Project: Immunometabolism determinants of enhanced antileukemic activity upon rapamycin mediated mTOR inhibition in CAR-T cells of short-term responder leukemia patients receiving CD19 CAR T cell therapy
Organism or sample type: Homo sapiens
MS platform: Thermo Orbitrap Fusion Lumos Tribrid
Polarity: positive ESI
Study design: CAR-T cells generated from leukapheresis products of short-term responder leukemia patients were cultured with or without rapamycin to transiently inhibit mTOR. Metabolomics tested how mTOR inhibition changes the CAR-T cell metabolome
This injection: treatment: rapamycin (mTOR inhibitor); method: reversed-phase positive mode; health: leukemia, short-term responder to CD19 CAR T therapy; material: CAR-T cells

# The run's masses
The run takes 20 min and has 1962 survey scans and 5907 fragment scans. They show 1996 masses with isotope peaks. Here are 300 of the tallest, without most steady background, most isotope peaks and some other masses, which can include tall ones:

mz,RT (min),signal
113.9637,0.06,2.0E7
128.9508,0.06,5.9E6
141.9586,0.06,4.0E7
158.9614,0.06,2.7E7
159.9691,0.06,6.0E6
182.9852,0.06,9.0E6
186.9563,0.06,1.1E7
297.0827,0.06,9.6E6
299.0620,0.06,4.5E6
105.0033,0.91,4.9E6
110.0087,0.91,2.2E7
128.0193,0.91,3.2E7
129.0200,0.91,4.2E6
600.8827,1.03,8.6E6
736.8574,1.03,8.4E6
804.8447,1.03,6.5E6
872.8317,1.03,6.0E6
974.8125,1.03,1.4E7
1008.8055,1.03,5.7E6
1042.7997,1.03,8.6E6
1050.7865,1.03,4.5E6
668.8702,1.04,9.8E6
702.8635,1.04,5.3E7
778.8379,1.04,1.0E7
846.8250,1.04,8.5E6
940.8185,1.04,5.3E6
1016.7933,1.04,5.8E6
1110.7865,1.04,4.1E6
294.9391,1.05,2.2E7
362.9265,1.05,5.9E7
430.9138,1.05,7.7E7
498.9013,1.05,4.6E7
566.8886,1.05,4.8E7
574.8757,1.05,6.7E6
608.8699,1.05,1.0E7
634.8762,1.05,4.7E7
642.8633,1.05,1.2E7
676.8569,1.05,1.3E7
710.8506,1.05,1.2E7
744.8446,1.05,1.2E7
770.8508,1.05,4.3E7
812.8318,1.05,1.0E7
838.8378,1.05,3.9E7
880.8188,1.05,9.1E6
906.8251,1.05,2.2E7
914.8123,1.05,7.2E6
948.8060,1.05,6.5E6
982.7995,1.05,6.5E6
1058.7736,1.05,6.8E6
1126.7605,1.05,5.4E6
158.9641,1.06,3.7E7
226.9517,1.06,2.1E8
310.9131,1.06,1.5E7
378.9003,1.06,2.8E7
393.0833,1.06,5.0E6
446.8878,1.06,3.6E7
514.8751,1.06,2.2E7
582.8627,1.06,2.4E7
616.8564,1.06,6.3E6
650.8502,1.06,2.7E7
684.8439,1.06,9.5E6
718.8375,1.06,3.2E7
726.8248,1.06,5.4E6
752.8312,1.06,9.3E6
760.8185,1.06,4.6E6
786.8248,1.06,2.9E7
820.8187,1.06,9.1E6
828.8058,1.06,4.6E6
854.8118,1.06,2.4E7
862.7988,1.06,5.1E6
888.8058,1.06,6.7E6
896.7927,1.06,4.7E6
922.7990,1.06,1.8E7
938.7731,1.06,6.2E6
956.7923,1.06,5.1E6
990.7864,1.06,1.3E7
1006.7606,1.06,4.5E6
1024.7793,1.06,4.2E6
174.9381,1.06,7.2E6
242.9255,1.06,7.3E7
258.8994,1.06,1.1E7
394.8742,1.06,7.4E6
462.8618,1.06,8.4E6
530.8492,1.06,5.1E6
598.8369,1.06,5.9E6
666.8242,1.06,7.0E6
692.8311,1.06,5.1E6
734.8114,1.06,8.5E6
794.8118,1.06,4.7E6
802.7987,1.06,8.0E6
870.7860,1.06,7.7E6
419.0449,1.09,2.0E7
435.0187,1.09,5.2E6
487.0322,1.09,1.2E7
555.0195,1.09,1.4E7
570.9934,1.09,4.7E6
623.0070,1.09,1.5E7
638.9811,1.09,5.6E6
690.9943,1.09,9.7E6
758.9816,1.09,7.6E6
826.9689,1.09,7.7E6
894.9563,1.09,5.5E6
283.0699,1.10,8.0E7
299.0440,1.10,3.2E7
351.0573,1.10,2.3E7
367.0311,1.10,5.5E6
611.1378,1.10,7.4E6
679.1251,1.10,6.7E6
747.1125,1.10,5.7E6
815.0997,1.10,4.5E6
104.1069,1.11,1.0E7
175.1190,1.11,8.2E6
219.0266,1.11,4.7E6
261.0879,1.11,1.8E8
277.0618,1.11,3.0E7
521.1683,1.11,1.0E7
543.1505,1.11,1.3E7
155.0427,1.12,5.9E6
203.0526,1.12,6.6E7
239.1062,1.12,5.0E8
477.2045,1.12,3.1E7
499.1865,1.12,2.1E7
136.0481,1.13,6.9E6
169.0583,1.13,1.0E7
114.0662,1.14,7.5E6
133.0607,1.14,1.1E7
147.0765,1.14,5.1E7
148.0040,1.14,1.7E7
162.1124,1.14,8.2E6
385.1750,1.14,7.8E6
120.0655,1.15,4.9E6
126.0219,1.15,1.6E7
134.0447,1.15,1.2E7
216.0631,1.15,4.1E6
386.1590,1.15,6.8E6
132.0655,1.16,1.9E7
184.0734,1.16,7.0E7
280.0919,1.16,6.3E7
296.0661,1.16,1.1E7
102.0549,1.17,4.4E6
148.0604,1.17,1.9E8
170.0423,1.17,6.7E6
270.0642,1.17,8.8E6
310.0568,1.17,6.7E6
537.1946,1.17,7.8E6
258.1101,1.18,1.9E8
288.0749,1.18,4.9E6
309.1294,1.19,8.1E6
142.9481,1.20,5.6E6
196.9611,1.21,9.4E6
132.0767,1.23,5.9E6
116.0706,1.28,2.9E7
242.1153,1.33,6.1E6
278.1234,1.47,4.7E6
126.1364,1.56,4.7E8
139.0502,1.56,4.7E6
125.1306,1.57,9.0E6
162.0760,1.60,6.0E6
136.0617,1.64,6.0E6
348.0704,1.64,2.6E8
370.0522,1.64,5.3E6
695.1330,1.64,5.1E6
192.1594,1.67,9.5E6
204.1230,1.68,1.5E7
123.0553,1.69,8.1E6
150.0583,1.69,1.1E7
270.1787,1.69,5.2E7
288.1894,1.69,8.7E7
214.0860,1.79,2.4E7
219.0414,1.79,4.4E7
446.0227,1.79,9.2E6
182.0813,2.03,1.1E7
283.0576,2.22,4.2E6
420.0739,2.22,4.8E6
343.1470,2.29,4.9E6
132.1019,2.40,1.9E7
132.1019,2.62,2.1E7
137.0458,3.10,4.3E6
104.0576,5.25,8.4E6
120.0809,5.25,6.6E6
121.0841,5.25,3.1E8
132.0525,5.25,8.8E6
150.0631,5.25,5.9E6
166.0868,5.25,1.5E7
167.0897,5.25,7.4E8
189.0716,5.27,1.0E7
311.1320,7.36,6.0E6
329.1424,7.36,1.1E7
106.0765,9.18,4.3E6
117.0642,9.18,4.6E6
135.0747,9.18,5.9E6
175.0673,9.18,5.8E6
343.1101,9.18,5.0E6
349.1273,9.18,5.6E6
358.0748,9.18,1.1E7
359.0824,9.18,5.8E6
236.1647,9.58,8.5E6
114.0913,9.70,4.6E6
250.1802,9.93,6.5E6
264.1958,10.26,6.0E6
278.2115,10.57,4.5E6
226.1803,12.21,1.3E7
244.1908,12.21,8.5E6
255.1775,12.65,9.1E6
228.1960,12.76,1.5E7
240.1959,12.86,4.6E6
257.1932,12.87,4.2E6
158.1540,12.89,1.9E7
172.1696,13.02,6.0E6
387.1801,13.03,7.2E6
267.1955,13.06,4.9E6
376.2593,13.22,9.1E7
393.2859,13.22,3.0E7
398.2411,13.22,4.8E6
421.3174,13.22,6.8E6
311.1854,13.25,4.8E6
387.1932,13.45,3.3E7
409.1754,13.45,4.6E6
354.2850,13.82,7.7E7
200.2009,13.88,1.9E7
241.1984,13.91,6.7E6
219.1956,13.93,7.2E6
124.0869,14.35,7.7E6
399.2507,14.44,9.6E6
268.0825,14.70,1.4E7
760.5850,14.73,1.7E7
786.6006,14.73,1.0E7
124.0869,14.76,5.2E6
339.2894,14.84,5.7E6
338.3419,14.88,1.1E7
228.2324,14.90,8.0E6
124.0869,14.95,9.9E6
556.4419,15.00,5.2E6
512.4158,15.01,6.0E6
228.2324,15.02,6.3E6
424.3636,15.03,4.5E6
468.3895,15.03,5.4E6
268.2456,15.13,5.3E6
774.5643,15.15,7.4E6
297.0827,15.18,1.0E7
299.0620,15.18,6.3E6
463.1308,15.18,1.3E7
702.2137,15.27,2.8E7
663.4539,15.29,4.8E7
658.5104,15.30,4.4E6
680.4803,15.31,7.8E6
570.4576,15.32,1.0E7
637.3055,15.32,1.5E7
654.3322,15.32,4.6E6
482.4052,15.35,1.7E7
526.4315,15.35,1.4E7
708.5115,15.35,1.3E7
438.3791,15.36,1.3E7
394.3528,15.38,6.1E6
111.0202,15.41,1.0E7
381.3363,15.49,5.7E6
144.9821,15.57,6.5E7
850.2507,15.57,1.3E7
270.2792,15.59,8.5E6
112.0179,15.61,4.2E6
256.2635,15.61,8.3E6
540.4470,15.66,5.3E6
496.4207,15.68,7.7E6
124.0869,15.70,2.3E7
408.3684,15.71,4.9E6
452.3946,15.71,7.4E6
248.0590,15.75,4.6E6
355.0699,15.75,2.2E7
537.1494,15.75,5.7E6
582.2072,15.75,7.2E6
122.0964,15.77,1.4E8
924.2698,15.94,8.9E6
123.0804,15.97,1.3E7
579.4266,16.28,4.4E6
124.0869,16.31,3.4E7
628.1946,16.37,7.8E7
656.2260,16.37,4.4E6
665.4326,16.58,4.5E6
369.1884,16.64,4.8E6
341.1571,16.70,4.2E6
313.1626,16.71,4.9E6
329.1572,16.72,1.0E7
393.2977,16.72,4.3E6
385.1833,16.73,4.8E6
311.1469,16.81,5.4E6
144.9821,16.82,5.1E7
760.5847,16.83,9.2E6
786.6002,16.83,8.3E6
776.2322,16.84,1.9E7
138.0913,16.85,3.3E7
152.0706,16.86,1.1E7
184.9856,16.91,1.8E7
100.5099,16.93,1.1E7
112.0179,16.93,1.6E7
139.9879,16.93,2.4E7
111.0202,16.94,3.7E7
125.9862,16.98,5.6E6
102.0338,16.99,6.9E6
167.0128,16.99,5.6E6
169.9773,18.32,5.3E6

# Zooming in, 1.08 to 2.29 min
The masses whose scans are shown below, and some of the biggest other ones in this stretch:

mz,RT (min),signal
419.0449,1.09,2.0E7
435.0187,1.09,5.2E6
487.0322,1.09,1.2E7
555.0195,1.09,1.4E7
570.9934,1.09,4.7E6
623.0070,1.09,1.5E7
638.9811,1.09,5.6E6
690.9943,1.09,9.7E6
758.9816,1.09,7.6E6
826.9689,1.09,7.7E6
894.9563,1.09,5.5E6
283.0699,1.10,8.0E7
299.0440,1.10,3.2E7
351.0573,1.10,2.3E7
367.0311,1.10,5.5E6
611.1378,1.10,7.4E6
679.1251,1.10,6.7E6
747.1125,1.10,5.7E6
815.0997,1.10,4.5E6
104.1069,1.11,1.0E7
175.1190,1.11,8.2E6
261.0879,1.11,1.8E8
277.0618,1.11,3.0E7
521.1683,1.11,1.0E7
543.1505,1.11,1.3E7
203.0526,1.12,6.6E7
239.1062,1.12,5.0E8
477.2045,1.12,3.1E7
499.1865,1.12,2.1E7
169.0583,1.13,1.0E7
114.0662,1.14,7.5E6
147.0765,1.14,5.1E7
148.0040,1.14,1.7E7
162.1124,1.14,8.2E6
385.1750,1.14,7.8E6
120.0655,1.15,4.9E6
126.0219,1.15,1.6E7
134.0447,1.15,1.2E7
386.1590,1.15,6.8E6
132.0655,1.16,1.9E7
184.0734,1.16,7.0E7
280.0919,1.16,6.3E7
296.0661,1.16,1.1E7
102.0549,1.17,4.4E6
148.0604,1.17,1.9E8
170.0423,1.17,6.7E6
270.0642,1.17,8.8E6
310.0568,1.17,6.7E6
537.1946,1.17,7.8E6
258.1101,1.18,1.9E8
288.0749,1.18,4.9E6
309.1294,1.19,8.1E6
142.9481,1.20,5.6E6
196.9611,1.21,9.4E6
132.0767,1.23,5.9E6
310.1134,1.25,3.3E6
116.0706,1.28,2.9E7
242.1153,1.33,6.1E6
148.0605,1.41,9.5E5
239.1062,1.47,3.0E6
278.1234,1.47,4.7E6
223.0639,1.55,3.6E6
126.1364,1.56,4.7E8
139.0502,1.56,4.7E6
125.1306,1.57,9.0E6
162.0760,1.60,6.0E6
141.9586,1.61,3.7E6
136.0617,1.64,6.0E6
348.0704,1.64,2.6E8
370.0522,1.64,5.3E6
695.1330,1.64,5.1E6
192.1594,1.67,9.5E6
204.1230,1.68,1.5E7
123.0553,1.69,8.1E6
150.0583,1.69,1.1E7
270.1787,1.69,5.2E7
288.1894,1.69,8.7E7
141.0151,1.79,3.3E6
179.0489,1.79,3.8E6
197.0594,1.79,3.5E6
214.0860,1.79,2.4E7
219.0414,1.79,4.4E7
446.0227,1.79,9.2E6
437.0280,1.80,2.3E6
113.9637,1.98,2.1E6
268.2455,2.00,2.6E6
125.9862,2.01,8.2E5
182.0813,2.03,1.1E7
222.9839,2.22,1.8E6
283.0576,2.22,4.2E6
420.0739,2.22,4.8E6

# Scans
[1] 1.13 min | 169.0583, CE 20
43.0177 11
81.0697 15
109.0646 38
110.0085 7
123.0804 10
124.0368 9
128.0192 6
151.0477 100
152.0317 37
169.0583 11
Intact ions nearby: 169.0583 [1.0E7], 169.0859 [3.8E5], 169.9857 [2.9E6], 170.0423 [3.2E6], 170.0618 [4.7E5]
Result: [M+Na]+ of C5H10N2O3, probably Glutamine, NC(=O)CCC(N)C(=O)O.
Fragment ions: 43.0177 C2H3O+; 124.0368 C4H7NNaO2+ (CH3NO lost); 151.0477 C5H8N2NaO2+ (H2O lost); 152.0317 C5H7NNaO3+ (NH3 lost); 169.0583 precursor
Chance of each structure for C5H10N2O3 [M+Na]+: Glutamine, NC(=O)CCC(N)C(=O)O, p=88%; none of these, p=12%

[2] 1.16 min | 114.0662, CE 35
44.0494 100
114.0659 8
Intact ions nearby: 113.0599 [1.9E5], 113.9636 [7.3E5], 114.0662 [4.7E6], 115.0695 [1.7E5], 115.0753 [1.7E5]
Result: [M+H]+ of C4H7N3O; best candidate, uncertain: Creatinine, CN1CC(=O)NC1=N.
Fragment ions: 44.0494 C2H6N+ (C2H2N2O lost); 114.0659 precursor
Chance of each structure for C4H7N3O [M+H]+: Creatinine, CN1CC(=O)NC1=N, p=70%; none of these, p=30%

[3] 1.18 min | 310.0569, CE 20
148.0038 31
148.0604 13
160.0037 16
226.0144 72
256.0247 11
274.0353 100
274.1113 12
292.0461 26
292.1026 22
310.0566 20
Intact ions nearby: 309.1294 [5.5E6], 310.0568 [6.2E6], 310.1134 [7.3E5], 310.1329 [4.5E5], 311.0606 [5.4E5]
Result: C8H17NNaO8S+; most likely C8H17NO8S as [M+Na]+. No structure assigned.
Fragment ions: 148.0038 C2H7NNaO3S+; 148.0604 C5H10NO4+; 160.0037 C3H7NNaO3S+; 292.0461 C8H15NNaO7S+ (H2O lost); 310.0566 precursor
Chance of each structure for C8H17NO8S [M+Na]+: O=C(CNCCS(=O)(=O)O)C(O)C(O)C(O)CO, p=11%; O=CC(NCCS(=O)(=O)O)C(O)C(O)C(O)CO (in silico), p=11%; O=S(=O)(O)CCNC1C(O)OC(CO)C(O)C1O (in silico), p=4%; none of these, p=74%

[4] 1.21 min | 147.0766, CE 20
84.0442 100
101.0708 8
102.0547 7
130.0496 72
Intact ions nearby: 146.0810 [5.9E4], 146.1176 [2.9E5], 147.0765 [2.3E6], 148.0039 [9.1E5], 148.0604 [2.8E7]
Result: Comes out with scan 1, and together they fit one molecule, C5H10N2O3, as [M+Na]+ there and [M+H]+ here. [M+H]+, C5H10N2O3, N=C(O)CCC(N)C(=O)O, Glutamine [level 2].
Fragment ions: 84.0442 C4H6NO+ (CH5NO2 lost); 101.0708 C4H9N2O+ (CH2O2 lost); 102.0547 C4H8NO2+ (CH3NO lost); 130.0496 C5H8NO3+ (NH3 lost)

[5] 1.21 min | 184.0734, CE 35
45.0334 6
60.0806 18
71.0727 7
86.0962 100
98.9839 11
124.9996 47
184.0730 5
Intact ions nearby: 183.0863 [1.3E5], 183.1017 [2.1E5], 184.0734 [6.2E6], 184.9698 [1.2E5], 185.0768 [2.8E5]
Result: Level 2: Phosphocholine | C5H14NO4P | [M+H]+ | C[N+](C)(C)CCOP(=O)([O-])O.
Fragment ions: 45.0334 C2H5O+; 60.0806 C3H10N+ protonated trimethylamine; 86.0962 C5H12N+ (H3PO4 lost); 98.9839 H4O4P+ (C5H11N lost); 124.9996 C2H6O4P+ (C3H9N lost); 184.0730 precursor

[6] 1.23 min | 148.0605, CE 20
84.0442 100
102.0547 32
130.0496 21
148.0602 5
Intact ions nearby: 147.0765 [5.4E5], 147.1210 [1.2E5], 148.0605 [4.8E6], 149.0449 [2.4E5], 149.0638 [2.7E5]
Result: Neutral formula C5H9NO4 ([M+H]+); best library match glutamic acid, SMILES C(=O)(O)C(N)CCC(=O)O. No standard was run, so an isomer is possible.
Fragment ions: 84.0442 C4H6NO+ (CH2O2 + H2O lost); 102.0547 C4H8NO2+ (CH2O2 lost); 130.0496 C5H8NO3+ (H2O lost); 148.0602 precursor

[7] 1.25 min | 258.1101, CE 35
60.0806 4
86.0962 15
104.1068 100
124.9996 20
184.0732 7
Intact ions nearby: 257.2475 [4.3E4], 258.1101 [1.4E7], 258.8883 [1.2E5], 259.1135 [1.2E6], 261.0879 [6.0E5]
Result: Glycero-3-phosphocholine, C8H21NO6P, [M]+, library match (level 2). SMILES C[N+](C)(C)CCOP(=O)(O)OCC(O)CO Regioisomers cannot be ruled out by MS2.
Fragment ions: 60.0806 C3H10N+; 86.0962 C5H12N+; 104.1068 C5H14NO+; 124.9996 C2H6O4P+; 184.0732 C5H15NO4P+ (C3H6O2 lost)

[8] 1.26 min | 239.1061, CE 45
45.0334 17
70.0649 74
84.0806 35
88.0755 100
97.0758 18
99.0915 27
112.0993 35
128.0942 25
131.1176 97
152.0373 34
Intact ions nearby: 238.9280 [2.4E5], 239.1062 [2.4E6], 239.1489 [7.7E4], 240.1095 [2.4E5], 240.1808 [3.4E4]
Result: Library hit: 4-(2-Hydroxyethyl)-1-piperazineethanesulfonic acid; C8H18N2O4S; [M+H]+; O=S(=O)([O-])CCN1CC[NH+](CCO)CC1.
Fragment ions: 45.0334 C2H5O+; 70.0649 C4H8N+; 84.0806 C5H10N+; 88.0755 C4H10NO+; 97.0758 C5H9N2+; 99.0915 C5H11N2+; 131.1176 C6H15N2O+; 152.0373 C4H10NO3S+ (C4H9NO lost)

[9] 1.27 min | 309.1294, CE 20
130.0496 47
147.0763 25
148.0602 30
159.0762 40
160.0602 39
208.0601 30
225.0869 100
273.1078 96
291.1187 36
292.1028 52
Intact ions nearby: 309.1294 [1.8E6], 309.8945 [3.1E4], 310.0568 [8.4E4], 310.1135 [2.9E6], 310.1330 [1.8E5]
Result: C11H21N2O8+; most likely C11H20N2O8 as [M+H]+. No structure assigned. Class: Carboxylic acids and derivatives.
Fragment ions: 130.0496 C5H8NO3+; 147.0763 C5H11N2O3+; 148.0602 C5H10NO4+; 159.0762 C6H11N2O3+; 160.0602 C6H10NO4+; 208.0601 C10H10NO4+; 225.0869 C10H13N2O4+; 273.1078 C11H17N2O6+ (2 H2O lost); 291.1187 C11H19N2O7+ (H2O lost); 292.1028 C11H18NO8+ (NH3 lost)
Chance of each structure for C11H20N2O8 [M+H]+: NC(=O)CCC(NCC(=O)C(O)C(O)C(O)CO)C(=O)O, p=45%; NC(=O)CCC(NC(C=O)C(O)C(O)C(O)CO)C(=O)O (in silico), p=3%; none of these, p=52%

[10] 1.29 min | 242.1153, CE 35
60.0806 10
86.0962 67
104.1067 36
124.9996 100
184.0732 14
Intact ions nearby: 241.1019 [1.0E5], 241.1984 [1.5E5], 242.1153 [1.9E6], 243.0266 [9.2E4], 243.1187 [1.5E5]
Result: Composition C8H21NO5P+; not identified further.
Fragment ions: 60.0806 C3H10N+; 86.0962 C5H12N+; 104.1067 C5H14NO+; 124.9996 C2H6O4P+; 184.0732 C5H15NO4P+ (C3H6O lost)
Chance of each structure: C[N+](C)(C)CCOP(=O)(O)OCCCO as [M+H]+, p=17%; CC(O)COP(=O)([O-])OCC[N+](C)(C)C as [M+H]+ (in silico), p=10%; CC(CO)OP(=O)([O-])OCC[N+](C)(C)C as [M+H]+ (in silico), p=5%; none of these, p=68%

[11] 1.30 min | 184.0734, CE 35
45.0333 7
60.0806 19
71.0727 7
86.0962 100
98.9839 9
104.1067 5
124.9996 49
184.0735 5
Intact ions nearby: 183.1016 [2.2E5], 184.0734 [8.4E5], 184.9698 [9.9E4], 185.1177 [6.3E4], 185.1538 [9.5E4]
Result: Composition C5H15NO4P+; not identified further. Possibly formed in the source.
Fragment ions: 45.0333 C2H5O+; 60.0806 C3H10N+; 86.0962 C5H12N+ (H3PO4 lost); 98.9839 H4O4P+ (C5H11N lost); 104.1067 C5H14NO+ (HPO3 lost); 124.9996 C2H6O4P+ (C3H9N lost); 184.0735 precursor

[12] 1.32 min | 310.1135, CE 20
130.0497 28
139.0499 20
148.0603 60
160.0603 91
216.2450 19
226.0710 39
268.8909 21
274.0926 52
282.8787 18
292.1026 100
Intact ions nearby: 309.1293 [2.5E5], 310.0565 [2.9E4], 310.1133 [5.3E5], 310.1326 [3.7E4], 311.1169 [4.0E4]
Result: Composition C11H20NO9+; not identified further.
Fragment ions: 130.0497 C5H8NO3+; 148.0603 C5H10NO4+; 160.0603 C6H10NO4+; 226.0710 C10H12NO5+; 292.1026 C11H18NO8+ (H2O lost)

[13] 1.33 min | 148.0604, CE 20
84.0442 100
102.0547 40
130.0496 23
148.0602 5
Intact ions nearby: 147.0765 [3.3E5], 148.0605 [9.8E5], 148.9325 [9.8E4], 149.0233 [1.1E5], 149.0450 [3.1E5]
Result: [M+H]+, C5H9NO4, NC(CCC(=O)O)C(=O)O, glutamic acid [level 2] A positional isomer or stereoisomer could give the same spectrum.
Fragment ions: 84.0442 C4H6NO+ (CH2O2 + H2O lost); 102.0547 C4H8NO2+ (CH2O2 lost); 130.0496 C5H8NO3+ (H2O lost); 148.0602 precursor

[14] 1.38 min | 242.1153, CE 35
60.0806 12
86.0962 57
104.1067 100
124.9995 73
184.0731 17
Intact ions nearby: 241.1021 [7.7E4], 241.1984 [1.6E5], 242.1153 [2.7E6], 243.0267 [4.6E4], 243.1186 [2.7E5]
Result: C8H21NO5P+; most likely C8H20NO5P as [M+H]+. No structure assigned.
Fragment ions: 60.0806 C3H10N+; 86.0962 C5H12N+; 104.1067 C5H14NO+; 124.9995 C2H6O4P+; 184.0731 C5H15NO4P+ (C3H6O lost)
Chance of each structure: C[N+](C)(C)CCOP(=O)(O)OCCCO as [M+H]+, p=17%; CC(O)COP(=O)([O-])OCC[N+](C)(C)C as [M+H]+ (in silico), p=10%; CC(CO)OP(=O)([O-])OCC[N+](C)(C)C as [M+H]+ (in silico), p=5%; none of these, p=68%

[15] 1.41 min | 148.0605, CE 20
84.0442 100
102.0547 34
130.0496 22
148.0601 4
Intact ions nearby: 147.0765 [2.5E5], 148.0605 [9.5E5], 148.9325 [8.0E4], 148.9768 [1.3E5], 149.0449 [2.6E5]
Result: glutamic acid, C5H9NO4, [M+H]+, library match (level 2). SMILES NC(CCC(=O)O)C(=O)O Isomers are not excluded.
Fragment ions: 84.0442 C4H6NO+ (CH2O2 + H2O lost); 102.0547 C4H8NO2+ (CH2O2 lost); 130.0496 C5H8NO3+ (H2O lost); 148.0601 precursor

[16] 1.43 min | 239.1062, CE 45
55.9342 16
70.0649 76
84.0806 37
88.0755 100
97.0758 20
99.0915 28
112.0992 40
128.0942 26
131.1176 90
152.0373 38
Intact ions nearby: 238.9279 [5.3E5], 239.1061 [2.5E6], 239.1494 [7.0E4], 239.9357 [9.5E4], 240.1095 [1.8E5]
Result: Tentative: 4-(2-Hydroxyethyl)-1-piperazineethanesulfonic acid (C8H18N2O4S, [M+H]+), O=S(=O)([O-])CCN1CC[NH+](CCO)CC1, or a close isomer.
Fragment ions: 70.0649 C4H8N+; 84.0806 C5H10N+; 88.0755 C4H10NO+; 97.0758 C5H9N2+; 99.0915 C5H11N2+; 131.1176 C6H15N2O+; 152.0373 C4H10NO3S+ (C4H9NO lost)

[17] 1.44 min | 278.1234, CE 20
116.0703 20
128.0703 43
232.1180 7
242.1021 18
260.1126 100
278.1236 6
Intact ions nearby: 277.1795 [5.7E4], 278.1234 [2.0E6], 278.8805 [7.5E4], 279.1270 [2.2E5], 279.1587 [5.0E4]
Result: C11H20NO7+; most likely C11H19NO7 as [M+H]+. No structure assigned.
Fragment ions: 116.0703 C5H10NO2+; 128.0703 C6H10NO2+; 232.1180 C10H18NO5+ (CH2O2 lost); 242.1021 C11H16NO5+ (2 H2O lost); 260.1126 C11H18NO6+ (H2O lost); 278.1236 precursor
Chance of each structure for C11H19NO7 [M+H]+: N-(1-Deoxy-1-fructosyl)proline, O=C(O)C1CCCN1CC1(O)OC(CO)C(O)C1O, p=27%; O=C(O)C1CCCN1CC1(O)OCC(O)C(O)C1O, p=16%; O=C(OCC1OC(O)C(O)C(O)C1O)C1CCCN1, p=4%; O=CC(O)C(O)C(O)C(O)CN1CCCC1C(=O)O (in silico), p=4%; none of these, p=49%

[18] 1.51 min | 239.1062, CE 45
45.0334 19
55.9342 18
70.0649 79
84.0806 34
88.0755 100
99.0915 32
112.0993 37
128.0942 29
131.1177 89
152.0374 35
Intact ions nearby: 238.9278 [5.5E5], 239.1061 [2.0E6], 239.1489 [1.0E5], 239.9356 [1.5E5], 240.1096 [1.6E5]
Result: Tentative: 4-(2-Hydroxyethyl)-1-piperazineethanesulfonic acid (C8H18N2O4S, [M+H]+), O=S(=O)([O-])CCN1CC[NH+](CCO)CC1, or a close isomer.
Fragment ions: 45.0334 C2H5O+; 70.0649 C4H8N+; 84.0806 C5H10N+; 88.0755 C4H10NO+; 99.0915 C5H11N2+; 131.1177 C6H15N2O+; 152.0374 C4H10NO3S+ (C4H9NO lost)

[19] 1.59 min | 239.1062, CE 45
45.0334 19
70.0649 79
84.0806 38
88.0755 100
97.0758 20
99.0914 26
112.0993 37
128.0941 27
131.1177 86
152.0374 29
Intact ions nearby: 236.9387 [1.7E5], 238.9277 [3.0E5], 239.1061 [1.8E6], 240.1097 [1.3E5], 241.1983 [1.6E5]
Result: C8H18N2O4S, [M+H]+: 4-(2-Hydroxyethyl)-1-piperazineethanesulfonic acid or an isomer (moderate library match). O=S(=O)([O-])CCN1CC[NH+](CCO)CC1.
Fragment ions: 45.0334 C2H5O+; 70.0649 C4H8N+; 84.0806 C5H10N+; 88.0755 C4H10NO+; 97.0758 C5H9N2+; 99.0914 C5H11N2+; 131.1177 C6H15N2O+; 152.0374 C4H10NO3S+ (C4H9NO lost)

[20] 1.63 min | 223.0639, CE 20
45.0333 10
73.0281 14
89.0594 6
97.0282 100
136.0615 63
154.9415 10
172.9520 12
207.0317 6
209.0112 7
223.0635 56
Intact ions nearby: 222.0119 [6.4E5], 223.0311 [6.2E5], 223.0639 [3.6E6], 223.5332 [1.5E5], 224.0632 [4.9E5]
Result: Reads as metal adduct ion. This scan alone may not settle the call.

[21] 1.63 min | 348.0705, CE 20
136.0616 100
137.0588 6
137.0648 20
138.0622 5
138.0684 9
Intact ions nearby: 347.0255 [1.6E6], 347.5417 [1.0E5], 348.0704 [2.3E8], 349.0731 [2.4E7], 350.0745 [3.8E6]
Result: [M+H]+ of C10H14N5O7P; best candidate, uncertain: adenosine 5'-monophosphate, Nc1ncnc2c1ncn2C1OC(COP(=O)(O)O)C(O)C1O. This scan alone may not settle the call.
Fragment ions: 136.0616 C5H6N5+
Chance of each structure for C10H14N5O7P [M+H]+: adenosine 5'-monophosphate, Nc1ncnc2c1ncn2C1OC(COP(=O)(O)O)C(O)C1O, p=54%; 2'-Adenylic acid, Nc1ncnc2c1ncn2C1OC(CO)C(O)C1OP(=O)(O)O, p=6%; N=c1c2ncn(C3OC(CO)C(O)C3O)c2ncn1P(=O)(O)O, p=3%; 3'-AMP, Nc1ncnc2c1ncn2C1OC(CO)C(OP(=O)(O)O)C1O, p=3%; 7-(5-O-phosphono-ribofuranosyl)-7H-purin-2-amine, N=c1nc2ncn(C3OC(COP(=O)(O)O)C(O)C3O)c2c[nH]1, p=3%; none of these, p=31%

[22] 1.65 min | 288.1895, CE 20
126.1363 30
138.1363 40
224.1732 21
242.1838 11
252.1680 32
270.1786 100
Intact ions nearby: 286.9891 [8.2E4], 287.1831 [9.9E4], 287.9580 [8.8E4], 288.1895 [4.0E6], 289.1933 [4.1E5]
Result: Losses from the precursor: H2O to 270.1786, 2 H2O to 252.1680, CH2O2 + H2O to 224.1732, C6H10O5 to 126.1363.

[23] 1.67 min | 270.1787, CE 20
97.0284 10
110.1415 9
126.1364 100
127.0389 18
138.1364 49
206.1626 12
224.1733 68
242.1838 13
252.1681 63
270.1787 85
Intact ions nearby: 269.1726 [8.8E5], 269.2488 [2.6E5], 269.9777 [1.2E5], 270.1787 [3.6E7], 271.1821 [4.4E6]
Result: Losses from the precursor: H2O to 252.1681, CO to 242.1838, CH2O2 to 224.1733, C5H8O4 to 138.1364.

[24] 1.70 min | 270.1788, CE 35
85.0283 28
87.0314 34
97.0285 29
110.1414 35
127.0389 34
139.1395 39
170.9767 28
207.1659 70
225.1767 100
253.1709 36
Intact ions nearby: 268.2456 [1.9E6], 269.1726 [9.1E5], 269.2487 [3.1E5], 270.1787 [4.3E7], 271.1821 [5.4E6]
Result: Unknown.

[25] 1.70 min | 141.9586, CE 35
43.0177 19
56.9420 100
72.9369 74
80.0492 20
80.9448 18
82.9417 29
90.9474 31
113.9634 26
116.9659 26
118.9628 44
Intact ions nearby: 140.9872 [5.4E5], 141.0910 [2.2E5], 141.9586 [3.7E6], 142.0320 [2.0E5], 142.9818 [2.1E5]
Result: Reads as inorganic or metal-containing ion.

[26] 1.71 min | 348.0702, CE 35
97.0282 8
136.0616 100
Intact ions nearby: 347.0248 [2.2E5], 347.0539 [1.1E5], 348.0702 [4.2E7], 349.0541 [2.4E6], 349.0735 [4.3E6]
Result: [M+H]+ of C10H14N5O7P, probably adenosine 5'-monophosphate, Nc1ncnc2c1ncn2C1OC(COP(=O)(O)O)C(O)C1O. Class: Purine nucleotides.
Fragment ions: 97.0282 C5H5O2+; 136.0616 C5H6N5+ protonated adenine
Chance of each structure for C10H14N5O7P [M+H]+: adenosine 5'-monophosphate, Nc1ncnc2c1ncn2C1OC(COP(=O)(O)O)C(O)C1O, p=79%; 2'-Adenylic acid, Nc1ncnc2c1ncn2C1OC(CO)C(O)C1OP(=O)(O)O, p=5%; 3'-AMP, Nc1ncnc2c1ncn2C1OC(CO)C(OP(=O)(O)O)C1O, p=4%; 7-(5-O-phosphono-ribofuranosyl)-7H-purin-2-amine, N=c1nc2ncn(C3OC(COP(=O)(O)O)C(O)C3O)c2c[nH]1, p=3%; none of these, p=9%

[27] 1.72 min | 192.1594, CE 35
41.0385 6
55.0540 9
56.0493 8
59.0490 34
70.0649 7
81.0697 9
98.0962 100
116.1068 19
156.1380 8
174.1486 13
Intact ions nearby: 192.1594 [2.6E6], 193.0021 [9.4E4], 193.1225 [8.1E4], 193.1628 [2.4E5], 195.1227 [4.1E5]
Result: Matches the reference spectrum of Triisopropanolamine. Formula C9H21NO3, ion [M+H]+, structure CC(O)CN(CC(C)O)CC(C)O. Isomers are not excluded.
Fragment ions: 41.0385 C3H5+; 55.0540 C4H7+; 56.0493 C3H6N+; 59.0490 C3H7O+; 70.0649 C4H8N+; 81.0697 C6H9+; 98.0962 C6H12N+; 116.1068 C6H14NO+ (C3H8O2 lost); 156.1380 C9H18NO+ (2 H2O lost); 174.1486 C9H20NO2+ (H2O lost)

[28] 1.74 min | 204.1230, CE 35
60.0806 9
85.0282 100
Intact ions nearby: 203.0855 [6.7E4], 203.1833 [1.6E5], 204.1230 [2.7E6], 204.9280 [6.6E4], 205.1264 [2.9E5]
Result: Composition C9H18NO4+; not identified further.
Fragment ions: 60.0806 C3H10N+; 85.0282 C4H5O2+

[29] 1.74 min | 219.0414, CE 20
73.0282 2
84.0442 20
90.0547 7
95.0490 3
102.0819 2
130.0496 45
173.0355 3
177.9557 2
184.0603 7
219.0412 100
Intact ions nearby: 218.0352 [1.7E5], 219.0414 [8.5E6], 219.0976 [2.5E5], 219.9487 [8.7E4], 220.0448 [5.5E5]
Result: Small ions: 130.0496 C5H8NO3+, 95.0490 C6H7O+, 90.0547 C3H8NO2+, 84.0442 C4H6NO+, 73.0282 C3H5O2+. Commonly read as 84.0442 (glutamate or glutamine fragment), though other structures fit.

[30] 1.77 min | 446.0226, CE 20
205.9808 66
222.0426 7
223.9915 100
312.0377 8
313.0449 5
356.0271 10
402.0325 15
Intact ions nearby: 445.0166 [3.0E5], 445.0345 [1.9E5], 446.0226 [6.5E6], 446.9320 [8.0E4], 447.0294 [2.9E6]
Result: Losses from the precursor: CO2 to 402.0325.

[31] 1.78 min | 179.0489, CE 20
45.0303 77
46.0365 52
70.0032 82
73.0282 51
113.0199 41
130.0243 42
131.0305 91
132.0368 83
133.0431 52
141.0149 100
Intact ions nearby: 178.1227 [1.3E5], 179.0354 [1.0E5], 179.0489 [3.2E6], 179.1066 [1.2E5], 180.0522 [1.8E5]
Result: Losses from the precursor: CH2O2 to 133.0431. Small ions: 73.0282 C3H5O2+.

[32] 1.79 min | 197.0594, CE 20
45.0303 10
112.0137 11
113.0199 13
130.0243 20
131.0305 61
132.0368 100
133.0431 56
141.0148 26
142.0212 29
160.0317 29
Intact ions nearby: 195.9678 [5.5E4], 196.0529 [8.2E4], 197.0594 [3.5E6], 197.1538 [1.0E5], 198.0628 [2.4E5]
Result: Losses from the precursor: CH2O2 + H2O to 133.0431.

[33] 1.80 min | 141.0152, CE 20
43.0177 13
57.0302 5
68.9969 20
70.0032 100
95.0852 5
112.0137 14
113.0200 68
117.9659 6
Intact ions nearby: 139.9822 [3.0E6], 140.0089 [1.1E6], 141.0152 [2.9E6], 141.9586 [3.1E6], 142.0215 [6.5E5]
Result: Losses from the precursor: CO to 113.0200. Small ions: 43.0177 C2H3O+.

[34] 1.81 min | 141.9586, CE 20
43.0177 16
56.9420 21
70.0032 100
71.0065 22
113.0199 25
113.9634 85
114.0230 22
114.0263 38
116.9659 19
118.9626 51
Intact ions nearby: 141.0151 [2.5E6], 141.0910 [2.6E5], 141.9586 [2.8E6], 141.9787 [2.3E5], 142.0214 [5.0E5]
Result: Reads as inorganic or metal-containing ion. This scan alone may not settle the call.

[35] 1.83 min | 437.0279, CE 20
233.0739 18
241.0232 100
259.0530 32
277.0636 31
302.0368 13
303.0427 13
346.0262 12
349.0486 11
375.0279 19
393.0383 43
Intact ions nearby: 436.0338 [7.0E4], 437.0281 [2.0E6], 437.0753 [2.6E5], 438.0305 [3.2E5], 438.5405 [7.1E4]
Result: Losses from the precursor: CO2 to 393.0383. Tentative formulas, best first: C17H13N2O10S+ 0.09.

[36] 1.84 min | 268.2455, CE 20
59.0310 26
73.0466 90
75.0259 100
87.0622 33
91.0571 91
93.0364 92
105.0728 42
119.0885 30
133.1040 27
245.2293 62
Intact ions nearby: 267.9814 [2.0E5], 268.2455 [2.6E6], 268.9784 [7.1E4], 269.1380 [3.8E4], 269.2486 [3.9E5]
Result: Unknown.

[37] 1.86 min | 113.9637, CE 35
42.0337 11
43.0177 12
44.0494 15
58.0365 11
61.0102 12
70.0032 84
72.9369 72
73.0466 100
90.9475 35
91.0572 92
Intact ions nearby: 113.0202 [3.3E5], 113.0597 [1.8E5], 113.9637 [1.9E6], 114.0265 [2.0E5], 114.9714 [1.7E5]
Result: Not annotated.

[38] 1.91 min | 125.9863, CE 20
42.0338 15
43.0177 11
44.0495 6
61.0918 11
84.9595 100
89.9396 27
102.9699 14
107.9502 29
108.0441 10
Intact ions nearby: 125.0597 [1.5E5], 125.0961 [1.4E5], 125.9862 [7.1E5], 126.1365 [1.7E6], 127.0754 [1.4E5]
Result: Reads as inorganic or metal-containing ion. The spectrum may be mixed.

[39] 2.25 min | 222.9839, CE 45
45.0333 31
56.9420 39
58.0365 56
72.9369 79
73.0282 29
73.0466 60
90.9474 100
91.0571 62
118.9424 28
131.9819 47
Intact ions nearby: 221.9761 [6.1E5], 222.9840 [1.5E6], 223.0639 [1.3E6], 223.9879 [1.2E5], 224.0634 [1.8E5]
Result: No annotation. The spectrum may be mixed.

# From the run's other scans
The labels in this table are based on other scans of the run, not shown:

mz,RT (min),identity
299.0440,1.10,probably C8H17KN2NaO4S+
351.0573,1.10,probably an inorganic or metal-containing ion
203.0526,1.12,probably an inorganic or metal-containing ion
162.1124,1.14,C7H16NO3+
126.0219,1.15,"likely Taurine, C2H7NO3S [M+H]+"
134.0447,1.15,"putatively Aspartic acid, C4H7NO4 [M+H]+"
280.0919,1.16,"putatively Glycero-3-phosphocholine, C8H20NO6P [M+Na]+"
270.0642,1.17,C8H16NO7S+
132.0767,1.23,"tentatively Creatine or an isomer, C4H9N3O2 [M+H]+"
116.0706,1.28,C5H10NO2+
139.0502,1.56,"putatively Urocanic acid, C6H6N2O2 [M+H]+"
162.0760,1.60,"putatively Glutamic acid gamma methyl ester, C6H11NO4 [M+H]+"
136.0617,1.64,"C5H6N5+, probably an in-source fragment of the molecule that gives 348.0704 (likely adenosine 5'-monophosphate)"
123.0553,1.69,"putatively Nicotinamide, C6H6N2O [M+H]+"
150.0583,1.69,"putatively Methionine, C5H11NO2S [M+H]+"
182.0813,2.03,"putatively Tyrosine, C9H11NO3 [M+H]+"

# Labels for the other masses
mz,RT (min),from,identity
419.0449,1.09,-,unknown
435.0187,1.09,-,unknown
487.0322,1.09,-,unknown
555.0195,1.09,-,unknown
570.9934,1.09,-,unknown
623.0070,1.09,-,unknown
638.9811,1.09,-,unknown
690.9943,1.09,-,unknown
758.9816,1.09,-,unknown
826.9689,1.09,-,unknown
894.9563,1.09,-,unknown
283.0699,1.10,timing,"probably [M+2Na-H]+ of the molecule that gives 239.1062 (C8H18N2O4S), usually a lab contaminant"
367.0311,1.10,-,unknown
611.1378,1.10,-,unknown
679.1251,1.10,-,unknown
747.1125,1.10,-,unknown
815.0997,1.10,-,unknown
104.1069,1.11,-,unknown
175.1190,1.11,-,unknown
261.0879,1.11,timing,"probably [M+Na]+ of the molecule that gives 239.1062 (C8H18N2O4S), usually a lab contaminant"
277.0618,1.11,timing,"probably [M+K]+ of the molecule that gives 239.1062 (C8H18N2O4S), usually a lab contaminant"
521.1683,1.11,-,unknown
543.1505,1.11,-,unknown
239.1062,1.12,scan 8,"putatively 4-(2-Hydroxyethyl)-1-piperazineethanesulfonic acid, C8H18N2O4S [M+H]+, usually a lab contaminant"
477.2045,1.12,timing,"probably [2M+H]+ of the molecule that gives 239.1062 (C8H18N2O4S), usually a lab contaminant"
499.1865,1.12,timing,"probably [2M+Na]+ of the molecule that gives 239.1062 (C8H18N2O4S), usually a lab contaminant"
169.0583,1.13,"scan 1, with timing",probably [M+Na]+ of the molecule that gives 147.0765 (putatively Glutamine)
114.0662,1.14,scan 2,"tentatively Creatinine, C4H7N3O [M+H]+"
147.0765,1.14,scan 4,"putatively Glutamine, C5H10N2O3 [M+H]+"
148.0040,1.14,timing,probably [M+Na]+ of the molecule that gives 126.0219 (likely Taurine)
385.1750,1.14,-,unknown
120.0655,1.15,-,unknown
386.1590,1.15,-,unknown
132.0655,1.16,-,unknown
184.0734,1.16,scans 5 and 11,"putatively Phosphocholine, C5H14NO4P [M+H]+"
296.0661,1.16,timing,probably [M+K]+ of the molecule that gives 280.0919 (putatively Glycero-3-phosphocholine)
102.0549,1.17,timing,probably an in-source fragment of the molecule that gives 148.0604 (putatively glutamic acid)
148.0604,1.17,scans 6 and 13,"putatively glutamic acid, C5H9NO4 [M+H]+"
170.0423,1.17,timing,probably [M+Na]+ of the molecule that gives 148.0604 (putatively glutamic acid)
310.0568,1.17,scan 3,probably C8H17NO8S [M+Na]+
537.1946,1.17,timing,probably [2M+Na]+ of the molecule that gives 280.0919 (putatively Glycero-3-phosphocholine)
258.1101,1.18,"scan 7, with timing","putatively Glycero-3-phosphocholine, C8H21NO6P [M]+, though it may just be [M+H]+ of the molecule that gives 280.0919 (putatively Glycero-3-phosphocholine)"
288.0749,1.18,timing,probably [M+H]+ of the molecule that gives 310.0568 (C8H17NO8S)
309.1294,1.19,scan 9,probably C11H20N2O8 [M+H]+
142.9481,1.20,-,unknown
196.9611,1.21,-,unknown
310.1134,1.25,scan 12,C11H20NO9+
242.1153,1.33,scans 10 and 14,probably C8H20NO5P [M+H]+
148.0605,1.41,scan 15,"putatively glutamic acid, C5H9NO4 [M+H]+"
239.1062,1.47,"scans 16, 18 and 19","tentatively 4-(2-Hydroxyethyl)-1-piperazineethanesulfonic acid or an isomer, C8H18N2O4S [M+H]+, usually a lab contaminant"
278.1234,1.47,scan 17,probably C11H19NO7 [M+H]+
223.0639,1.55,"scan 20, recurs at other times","probably a metal adduct ion (perhaps background, or a peak's tail)"
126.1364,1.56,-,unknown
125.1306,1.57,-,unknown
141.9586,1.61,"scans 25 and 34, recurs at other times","probably an inorganic or metal-containing ion (perhaps background, or a peak's tail)"
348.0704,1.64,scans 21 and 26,"likely adenosine 5'-monophosphate, C10H14N5O7P [M+H]+"
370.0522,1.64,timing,probably [M+Na]+ of the molecule that gives 348.0704 (likely adenosine 5'-monophosphate)
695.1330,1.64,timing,probably [2M+H]+ of the molecule that gives 348.0704 (likely adenosine 5'-monophosphate)
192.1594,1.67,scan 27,"putatively Triisopropanolamine, C9H21NO3 [M+H]+, usually a lab contaminant"
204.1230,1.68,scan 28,C9H18NO4+
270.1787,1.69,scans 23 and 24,unknown
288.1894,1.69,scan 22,unknown
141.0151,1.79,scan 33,unknown
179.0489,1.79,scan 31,unknown
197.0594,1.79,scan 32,unknown
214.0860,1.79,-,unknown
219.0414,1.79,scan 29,unknown
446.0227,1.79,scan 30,unknown
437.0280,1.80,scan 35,unknown
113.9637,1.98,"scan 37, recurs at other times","unknown (perhaps background, or a peak's tail)"
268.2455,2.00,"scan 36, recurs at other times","unknown (perhaps background, or a peak's tail)"
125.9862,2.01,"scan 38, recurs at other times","probably an inorganic or metal-containing ion (perhaps background, or a peak's tail)"
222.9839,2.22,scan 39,unknown
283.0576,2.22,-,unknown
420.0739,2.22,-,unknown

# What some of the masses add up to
- At 1.12 min, 6 masses probably come from one molecule, putatively 4-(2-Hydroxyethyl)-1-piperazineethanesulfonic acid (C8H18N2O4S), usually a lab contaminant: 239.1062 [M+H]+, 261.0879 [M+Na]+, 277.0618 [M+K]+, 283.0699 [M+2Na-H]+, 477.2045 [2M+H]+ and 499.1865 [2M+Na]+.
- At 1.14 min, 2 masses probably come from one molecule, putatively Glutamine (C5H10N2O3): 147.0765 [M+H]+ and 169.0583 [M+Na]+.
- At 1.15 min, 2 masses probably come from one molecule, likely Taurine (C2H7NO3S): 126.0219 [M+H]+ and 148.0040 [M+Na]+.
- At 1.16 min, 3 masses probably come from one molecule, putatively Glycero-3-phosphocholine (C8H20NO6P): 280.0919 [M+Na]+, 296.0661 [M+K]+ and 537.1946 [2M+Na]+.
- At 1.17 min, 3 masses probably come from one molecule, putatively glutamic acid (C5H9NO4): 148.0604 [M+H]+, 170.0423 [M+Na]+ and 102.0549 fragment.
- At 1.17 min, 2 masses probably come from one molecule, C8H17NO8S: 310.0568 [M+Na]+ and 288.0749 [M+H]+.
- At 1.64 min, 4 masses probably come from one molecule, likely adenosine 5'-monophosphate (C10H14N5O7P): 348.0704 [M+H]+, 370.0522 [M+Na]+, 695.1330 [2M+H]+ and 136.0617 fragment.